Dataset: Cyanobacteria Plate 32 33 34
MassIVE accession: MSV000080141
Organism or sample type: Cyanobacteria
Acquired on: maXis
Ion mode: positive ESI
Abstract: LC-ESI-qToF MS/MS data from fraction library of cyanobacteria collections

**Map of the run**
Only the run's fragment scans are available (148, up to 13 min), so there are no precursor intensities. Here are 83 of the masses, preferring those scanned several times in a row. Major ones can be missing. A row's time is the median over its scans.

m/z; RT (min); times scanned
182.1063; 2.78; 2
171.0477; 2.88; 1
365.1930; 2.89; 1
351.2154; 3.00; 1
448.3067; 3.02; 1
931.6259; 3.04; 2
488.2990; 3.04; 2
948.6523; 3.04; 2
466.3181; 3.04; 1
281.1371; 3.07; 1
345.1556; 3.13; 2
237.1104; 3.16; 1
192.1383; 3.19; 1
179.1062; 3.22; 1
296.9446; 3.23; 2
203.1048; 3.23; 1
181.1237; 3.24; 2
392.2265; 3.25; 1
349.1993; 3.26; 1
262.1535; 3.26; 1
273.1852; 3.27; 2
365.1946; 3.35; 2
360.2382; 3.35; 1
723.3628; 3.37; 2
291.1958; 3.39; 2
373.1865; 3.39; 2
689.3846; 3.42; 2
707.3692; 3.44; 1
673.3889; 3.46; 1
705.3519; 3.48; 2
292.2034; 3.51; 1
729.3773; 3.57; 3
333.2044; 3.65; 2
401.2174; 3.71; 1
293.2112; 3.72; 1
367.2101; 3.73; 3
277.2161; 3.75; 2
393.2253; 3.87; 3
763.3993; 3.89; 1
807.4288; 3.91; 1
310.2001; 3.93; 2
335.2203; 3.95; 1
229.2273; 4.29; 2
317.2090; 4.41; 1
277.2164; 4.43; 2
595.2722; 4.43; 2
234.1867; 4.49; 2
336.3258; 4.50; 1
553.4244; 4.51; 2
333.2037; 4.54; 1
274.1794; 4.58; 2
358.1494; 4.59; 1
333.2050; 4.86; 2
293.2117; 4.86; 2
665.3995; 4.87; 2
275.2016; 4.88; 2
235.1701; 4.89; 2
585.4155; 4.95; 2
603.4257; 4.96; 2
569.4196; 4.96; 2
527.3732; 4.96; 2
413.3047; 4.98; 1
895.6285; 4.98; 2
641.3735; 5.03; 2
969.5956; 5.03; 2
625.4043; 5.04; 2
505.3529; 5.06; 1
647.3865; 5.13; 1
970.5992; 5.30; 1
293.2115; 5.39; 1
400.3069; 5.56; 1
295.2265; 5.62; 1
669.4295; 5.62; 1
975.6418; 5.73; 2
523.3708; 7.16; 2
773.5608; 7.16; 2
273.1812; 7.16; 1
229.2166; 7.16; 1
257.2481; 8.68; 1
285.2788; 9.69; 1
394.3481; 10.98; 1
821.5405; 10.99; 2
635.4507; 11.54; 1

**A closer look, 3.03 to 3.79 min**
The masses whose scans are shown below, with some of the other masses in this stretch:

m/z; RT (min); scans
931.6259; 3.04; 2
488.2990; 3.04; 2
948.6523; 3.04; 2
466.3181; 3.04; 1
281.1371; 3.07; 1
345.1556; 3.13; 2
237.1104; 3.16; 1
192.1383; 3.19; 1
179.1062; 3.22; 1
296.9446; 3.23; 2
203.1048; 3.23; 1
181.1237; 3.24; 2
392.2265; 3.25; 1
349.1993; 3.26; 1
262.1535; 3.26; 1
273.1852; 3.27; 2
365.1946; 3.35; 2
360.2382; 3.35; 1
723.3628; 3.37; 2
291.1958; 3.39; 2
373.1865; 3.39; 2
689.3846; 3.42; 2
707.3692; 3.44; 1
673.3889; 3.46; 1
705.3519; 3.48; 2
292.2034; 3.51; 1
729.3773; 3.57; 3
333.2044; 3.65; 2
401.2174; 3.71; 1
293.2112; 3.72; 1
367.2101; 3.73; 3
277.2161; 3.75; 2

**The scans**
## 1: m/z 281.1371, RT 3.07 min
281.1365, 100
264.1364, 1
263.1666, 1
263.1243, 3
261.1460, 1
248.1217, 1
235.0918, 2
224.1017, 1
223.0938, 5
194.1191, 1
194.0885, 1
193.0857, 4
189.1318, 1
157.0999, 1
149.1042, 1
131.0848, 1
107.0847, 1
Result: Best ion formula, uncertain: C13H22NaO5+. A better scan would help confirm this. (p = 0.67).
Peaks: 281.1365 precursor; 263.1243 C13H20NaO4+; 223.0938 C10H16NaO4+; 193.0857 C11H13O3+; 131.0848 C10H11+; 107.0847 C8H11+

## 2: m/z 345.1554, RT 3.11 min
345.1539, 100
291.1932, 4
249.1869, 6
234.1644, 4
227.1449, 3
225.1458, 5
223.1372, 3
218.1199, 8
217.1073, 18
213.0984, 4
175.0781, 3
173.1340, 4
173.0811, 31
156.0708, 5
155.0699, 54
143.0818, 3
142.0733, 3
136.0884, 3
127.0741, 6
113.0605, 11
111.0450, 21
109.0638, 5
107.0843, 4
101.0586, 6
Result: Best ion formula, uncertain: C16H25O8+. (p = 0.67).
Peaks: 345.1539 precursor; 217.1073 C10H17O5+; 173.0811 C8H13O4+; 155.0699 C8H11O3+; 113.0605 C6H9O2+; 111.0450 C6H7O2+; 109.0638 C7H9O+; 101.0586 C5H9O2+

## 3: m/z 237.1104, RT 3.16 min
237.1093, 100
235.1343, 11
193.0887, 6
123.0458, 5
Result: Composition C11H18NaO4+; not identified further. This ion alone may not settle the call.

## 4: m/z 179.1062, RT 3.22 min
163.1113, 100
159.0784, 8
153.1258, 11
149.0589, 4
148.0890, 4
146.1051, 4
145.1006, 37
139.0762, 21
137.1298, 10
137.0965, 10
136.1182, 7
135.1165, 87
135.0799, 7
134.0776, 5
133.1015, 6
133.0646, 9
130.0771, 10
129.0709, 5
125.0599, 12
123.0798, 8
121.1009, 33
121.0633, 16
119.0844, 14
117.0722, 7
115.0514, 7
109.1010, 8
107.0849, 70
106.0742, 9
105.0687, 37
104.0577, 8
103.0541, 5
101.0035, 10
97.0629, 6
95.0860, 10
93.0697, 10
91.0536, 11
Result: Composition C11H15O2+; not identified further. (p = 1.00).
Peaks: 149.0589 C9H9O2+; 139.0762 C8H11O2+; 137.0965 C9H13O+; 135.1165 C10H15+; 135.0799 C9H11O+; 133.1015 C10H13+; 133.0646 C9H9O+; 129.0709 C10H9+; 125.0599 C7H9O2+; 123.0798 C8H11O+; 121.1009 C9H13+; 119.0844 C9H11+; 109.1010 C8H13+; 107.0849 C8H11+; 105.0687 C8H9+; 103.0541 C8H7+; 95.0860 C7H11+; 93.0697 C7H9+; 91.0536 C7H7+

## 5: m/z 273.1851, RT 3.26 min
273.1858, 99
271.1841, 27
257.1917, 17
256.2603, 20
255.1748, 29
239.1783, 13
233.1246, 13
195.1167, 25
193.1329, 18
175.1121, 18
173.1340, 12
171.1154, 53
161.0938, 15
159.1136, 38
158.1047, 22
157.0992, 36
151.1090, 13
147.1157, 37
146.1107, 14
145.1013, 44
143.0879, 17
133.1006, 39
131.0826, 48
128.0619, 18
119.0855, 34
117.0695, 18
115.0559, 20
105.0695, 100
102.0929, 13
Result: Composition C18H25O2+; not identified further.

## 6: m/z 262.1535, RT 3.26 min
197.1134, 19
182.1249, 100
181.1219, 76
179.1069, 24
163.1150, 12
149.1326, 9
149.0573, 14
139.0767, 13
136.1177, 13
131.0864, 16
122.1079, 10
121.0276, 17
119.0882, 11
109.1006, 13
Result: By mass alone: 149.1326 C11H17+, 109.1006 C8H13+. Formula: undetermined. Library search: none.

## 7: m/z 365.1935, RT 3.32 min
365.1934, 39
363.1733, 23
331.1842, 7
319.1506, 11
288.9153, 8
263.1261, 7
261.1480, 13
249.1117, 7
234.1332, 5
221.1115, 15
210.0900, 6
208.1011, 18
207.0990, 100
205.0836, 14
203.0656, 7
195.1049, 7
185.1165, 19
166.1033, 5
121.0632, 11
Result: Likely formula C18H30O6 ([M+Na]+, ion C18H30NaO6+). A better scan would help confirm this. (p = 0.77).
Peaks: 365.1934 precursor; 319.1506 C16H24NaO5+; 261.1480 C16H21O3+; 207.0990 C10H16NaO3+; 205.0836 C10H14NaO3+; 185.1165 C10H17O3+; 121.0632 C6H10NaO+

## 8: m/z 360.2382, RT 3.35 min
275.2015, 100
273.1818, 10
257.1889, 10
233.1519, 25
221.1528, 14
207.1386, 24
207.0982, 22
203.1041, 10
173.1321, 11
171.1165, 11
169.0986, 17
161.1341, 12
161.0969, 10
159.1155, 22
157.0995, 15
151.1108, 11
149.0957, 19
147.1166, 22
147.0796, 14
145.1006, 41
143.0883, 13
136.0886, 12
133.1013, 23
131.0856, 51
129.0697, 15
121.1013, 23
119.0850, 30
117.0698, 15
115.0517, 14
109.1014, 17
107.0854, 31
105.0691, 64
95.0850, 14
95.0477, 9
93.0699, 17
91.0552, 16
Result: Comes out with scan 7, and the two masses fit one molecule, C18H30O6, as [M+Na]+ there and [M+NH4]+ here. The ion is then C18H34NO6+.
Peaks: 233.1519 C15H21O2+; 173.1321 C13H17+; 171.1165 C13H15+; 161.0969 C11H13O+; 151.1108 C10H15O+; 149.0957 C10H13O+; 147.1166 C11H15+; 147.0796 C10H11O+; 145.1006 C11H13+; 136.0886 C9H12O+•; 133.1013 C10H13+; 131.0856 C10H11+; 129.0697 C10H9+; 121.1013 C9H13+; 119.0850 C9H11+; 117.0698 C9H9+; 109.1014 C8H13+; 107.0854 C8H11+; 105.0691 C8H9+; 95.0850 C7H11+; 93.0699 C7H9+; 91.0552 C7H7+

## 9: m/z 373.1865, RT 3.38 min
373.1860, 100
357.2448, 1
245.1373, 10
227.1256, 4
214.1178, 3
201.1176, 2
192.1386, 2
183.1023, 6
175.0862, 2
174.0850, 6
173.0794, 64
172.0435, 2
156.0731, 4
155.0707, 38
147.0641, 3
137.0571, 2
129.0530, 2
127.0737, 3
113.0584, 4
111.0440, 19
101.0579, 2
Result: By mass alone: 155.0707 C8H11O3+. Candidate ion formulas, none certain: C19H25N4O4+, score 0.11. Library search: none.

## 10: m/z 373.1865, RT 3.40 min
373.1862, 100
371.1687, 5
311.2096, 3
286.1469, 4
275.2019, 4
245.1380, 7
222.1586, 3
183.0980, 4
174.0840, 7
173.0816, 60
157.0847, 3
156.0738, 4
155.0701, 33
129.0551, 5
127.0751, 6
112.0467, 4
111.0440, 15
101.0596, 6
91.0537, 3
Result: Likely formula C18H28O8 ([M+H]+, ion C18H29O8+). (p = 0.84).
Peaks: 373.1862 precursor; 245.1380 C12H21O5+; 173.0816 C8H13O4+; 155.0701 C8H11O3+; 129.0551 C6H9O3+; 127.0751 C7H11O2+; 111.0440 C6H7O2+; 101.0596 C5H9O2+; 91.0537 C7H7+
Candidates for C18H28O8 [M+H]+, with the chance of each: O=C1CCCCC(=O)OCCOC(=O)CCCCC(=O)OCCCCO1 (in silico) (0.12); O=C1CCCCC(=O)OCCCCOC(=O)CCC(=O)OCCCCO1 (in silico) (0.03); not listed (0.85)

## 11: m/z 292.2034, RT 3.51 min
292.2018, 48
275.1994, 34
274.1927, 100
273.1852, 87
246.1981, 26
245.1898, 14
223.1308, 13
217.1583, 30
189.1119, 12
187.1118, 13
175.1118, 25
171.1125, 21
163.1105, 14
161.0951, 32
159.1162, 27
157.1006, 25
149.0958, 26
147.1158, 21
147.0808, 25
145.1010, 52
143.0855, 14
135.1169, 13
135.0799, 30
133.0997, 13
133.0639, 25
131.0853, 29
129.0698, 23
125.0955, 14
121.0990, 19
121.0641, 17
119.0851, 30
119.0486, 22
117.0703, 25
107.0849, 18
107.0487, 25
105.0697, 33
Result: Precursor loses H2O to 274.1927, CH2O2 to 246.1981. Candidate ion formulas, none certain: C16H26N3O2+, score 0.75. If right, neutral C16H25N3O2, [M+H]+. If C16H26N3O2+: assigned ions: 274.1927 C16H24N3O+, 217.1583 C15H21O+, 187.1118 C13H15O+, 175.1118 C12H15O+, 171.1125 C8H15N2O2+, 161.0951 C11H13O+, 159.1162 C12H15+, 157.1006 C12H13+, 149.0958 C10H13O+, 147.1158 C11H15+, 147.0808 C10H11O+, 145.1010 C11H13+, 143.0855 C11H11+, 135.1169 C10H15+, 135.0799 C9H11O+, 133.0639 C9H9O+, 131.0853 C10H11+, 129.0698 C10H9+, 125.0955 C8H13O+, 121.0641 C8H9O+, 119.0851 C9H11+, 119.0486 C8H7O+, 117.0703 C9H9+, 107.0849 C8H11+, 107.0487 C7H7O+, 105.0697 C8H9+. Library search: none.

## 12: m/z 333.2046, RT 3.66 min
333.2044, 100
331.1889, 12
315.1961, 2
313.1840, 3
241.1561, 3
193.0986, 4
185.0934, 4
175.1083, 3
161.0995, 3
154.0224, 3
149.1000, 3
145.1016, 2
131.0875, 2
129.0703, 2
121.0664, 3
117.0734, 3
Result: Best ion formula, uncertain: C18H30NaO4+. A better scan would help confirm this.

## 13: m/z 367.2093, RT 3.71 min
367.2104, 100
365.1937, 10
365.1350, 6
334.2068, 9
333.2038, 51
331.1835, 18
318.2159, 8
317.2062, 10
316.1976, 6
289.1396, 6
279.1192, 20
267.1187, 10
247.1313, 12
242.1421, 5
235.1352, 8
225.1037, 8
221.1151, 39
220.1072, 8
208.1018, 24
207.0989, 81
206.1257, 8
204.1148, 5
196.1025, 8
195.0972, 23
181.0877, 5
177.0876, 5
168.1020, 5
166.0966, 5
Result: A weak lead: FA 18:2;O4, C18H32O6, [M+Na]+. (p = 0.52).
Peaks: 367.2104 precursor; 279.1192 C13H20NaO5+; 267.1187 C12H20NaO5+; 221.1151 C11H18NaO3+; 207.0989 C10H16NaO3+; 177.0876 C9H14NaO2+

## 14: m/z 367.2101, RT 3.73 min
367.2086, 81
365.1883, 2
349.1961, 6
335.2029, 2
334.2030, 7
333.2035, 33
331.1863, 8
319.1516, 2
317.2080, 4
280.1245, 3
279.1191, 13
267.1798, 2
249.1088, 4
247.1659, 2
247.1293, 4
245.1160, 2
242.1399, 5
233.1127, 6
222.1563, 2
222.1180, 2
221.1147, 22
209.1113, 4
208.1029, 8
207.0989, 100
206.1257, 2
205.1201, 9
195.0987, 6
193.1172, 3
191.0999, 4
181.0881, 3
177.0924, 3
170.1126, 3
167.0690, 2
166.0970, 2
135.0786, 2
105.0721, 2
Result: A weak lead: FA 18:2;O4, C18H32O6, [M+Na]+. (p = 0.54).
Peaks: 367.2086 precursor; 349.1961 C18H30NaO5+; 279.1191 C13H20NaO5+; 247.1293 C13H20NaO3+; 221.1147 C11H18NaO3+; 207.0989 C10H16NaO3+; 205.1201 C11H18NaO2+; 195.0987 C9H16NaO3+

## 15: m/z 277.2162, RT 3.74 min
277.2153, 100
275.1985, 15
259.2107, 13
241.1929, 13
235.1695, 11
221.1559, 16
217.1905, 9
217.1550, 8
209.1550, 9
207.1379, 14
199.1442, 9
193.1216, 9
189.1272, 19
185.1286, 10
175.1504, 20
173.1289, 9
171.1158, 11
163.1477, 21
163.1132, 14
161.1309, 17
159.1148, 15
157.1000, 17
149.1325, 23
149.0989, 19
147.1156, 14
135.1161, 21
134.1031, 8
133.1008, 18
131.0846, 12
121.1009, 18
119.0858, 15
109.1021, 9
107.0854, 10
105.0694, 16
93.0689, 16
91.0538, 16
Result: Composition C18H29O2+; not identified further.

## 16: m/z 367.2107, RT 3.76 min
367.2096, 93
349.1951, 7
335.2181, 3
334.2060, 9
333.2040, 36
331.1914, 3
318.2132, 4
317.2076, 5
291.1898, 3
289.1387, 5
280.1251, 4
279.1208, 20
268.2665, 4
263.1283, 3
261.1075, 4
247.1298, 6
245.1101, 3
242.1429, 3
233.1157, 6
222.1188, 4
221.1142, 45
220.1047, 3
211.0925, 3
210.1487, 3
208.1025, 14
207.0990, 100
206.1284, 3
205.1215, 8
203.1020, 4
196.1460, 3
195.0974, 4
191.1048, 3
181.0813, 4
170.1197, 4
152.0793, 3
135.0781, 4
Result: A weak lead: FA 18:2;O4, C18H32O6, [M+Na]+. (p = 0.53).
Peaks: 367.2096 precursor; 279.1208 C13H20NaO5+; 247.1298 C13H20NaO3+; 233.1157 C12H18NaO3+; 221.1142 C11H18NaO3+; 207.0990 C10H16NaO3+

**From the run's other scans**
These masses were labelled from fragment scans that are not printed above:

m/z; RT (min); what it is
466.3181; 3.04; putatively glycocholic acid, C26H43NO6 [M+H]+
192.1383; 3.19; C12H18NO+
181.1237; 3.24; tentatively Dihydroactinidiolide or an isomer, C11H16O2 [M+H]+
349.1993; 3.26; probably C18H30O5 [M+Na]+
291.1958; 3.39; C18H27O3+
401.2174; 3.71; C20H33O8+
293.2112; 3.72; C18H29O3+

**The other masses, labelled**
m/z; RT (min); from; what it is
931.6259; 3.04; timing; probably [2M+H]+ of the molecule that gives 466.3181 (putatively glycocholic acid)
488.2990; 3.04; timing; probably [M+Na]+ of the molecule that gives 466.3181 (putatively glycocholic acid)
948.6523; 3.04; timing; probably [2M+NH4]+ of the molecule that gives 466.3181 (putatively glycocholic acid)
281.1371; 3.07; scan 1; tentatively C13H22NaO5+
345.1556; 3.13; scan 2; tentatively C16H25O8+
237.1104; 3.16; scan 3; probably C11H18NaO4+
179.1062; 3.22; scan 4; C11H15O2+
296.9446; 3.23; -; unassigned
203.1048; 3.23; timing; probably [M+Na]+ of the molecule that gives 181.1237 (tentatively Dihydroactinidiolide or an isomer)
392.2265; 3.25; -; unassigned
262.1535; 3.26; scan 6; unassigned
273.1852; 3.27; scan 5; probably C18H25O2+
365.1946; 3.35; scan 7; probably C18H30O6 [M+Na]+
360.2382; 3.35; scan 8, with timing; probably [M+NH4]+ of the molecule that gives 365.1946 (C18H30O6)
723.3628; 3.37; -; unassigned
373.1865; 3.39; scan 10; probably C18H28O8 [M+H]+
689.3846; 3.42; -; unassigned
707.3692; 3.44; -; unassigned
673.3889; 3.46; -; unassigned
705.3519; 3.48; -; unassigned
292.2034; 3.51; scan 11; unassigned
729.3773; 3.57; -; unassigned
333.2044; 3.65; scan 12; tentatively C18H30NaO4+
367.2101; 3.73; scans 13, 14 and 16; tentatively FA 18:2;O4, C18H32O6 [M+Na]+
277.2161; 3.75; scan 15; probably C18H29O2+

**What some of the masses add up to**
- At 3.04 min, 4 masses probably come from one molecule, putatively glycocholic acid (C26H43NO6): 466.3181 [M+H]+, 488.2990 [M+Na]+, 931.6259 [2M+H]+ and 948.6523 [2M+NH4]+.
- At 3.24 min, 2 masses probably come from one molecule, tentatively Dihydroactinidiolide or an isomer (C11H16O2): 181.1237 [M+H]+ and 203.1048 [M+Na]+.
- At 3.35 min, 2 masses probably come from one molecule, C18H30O6: 365.1946 [M+Na]+ and 360.2382 [M+NH4]+.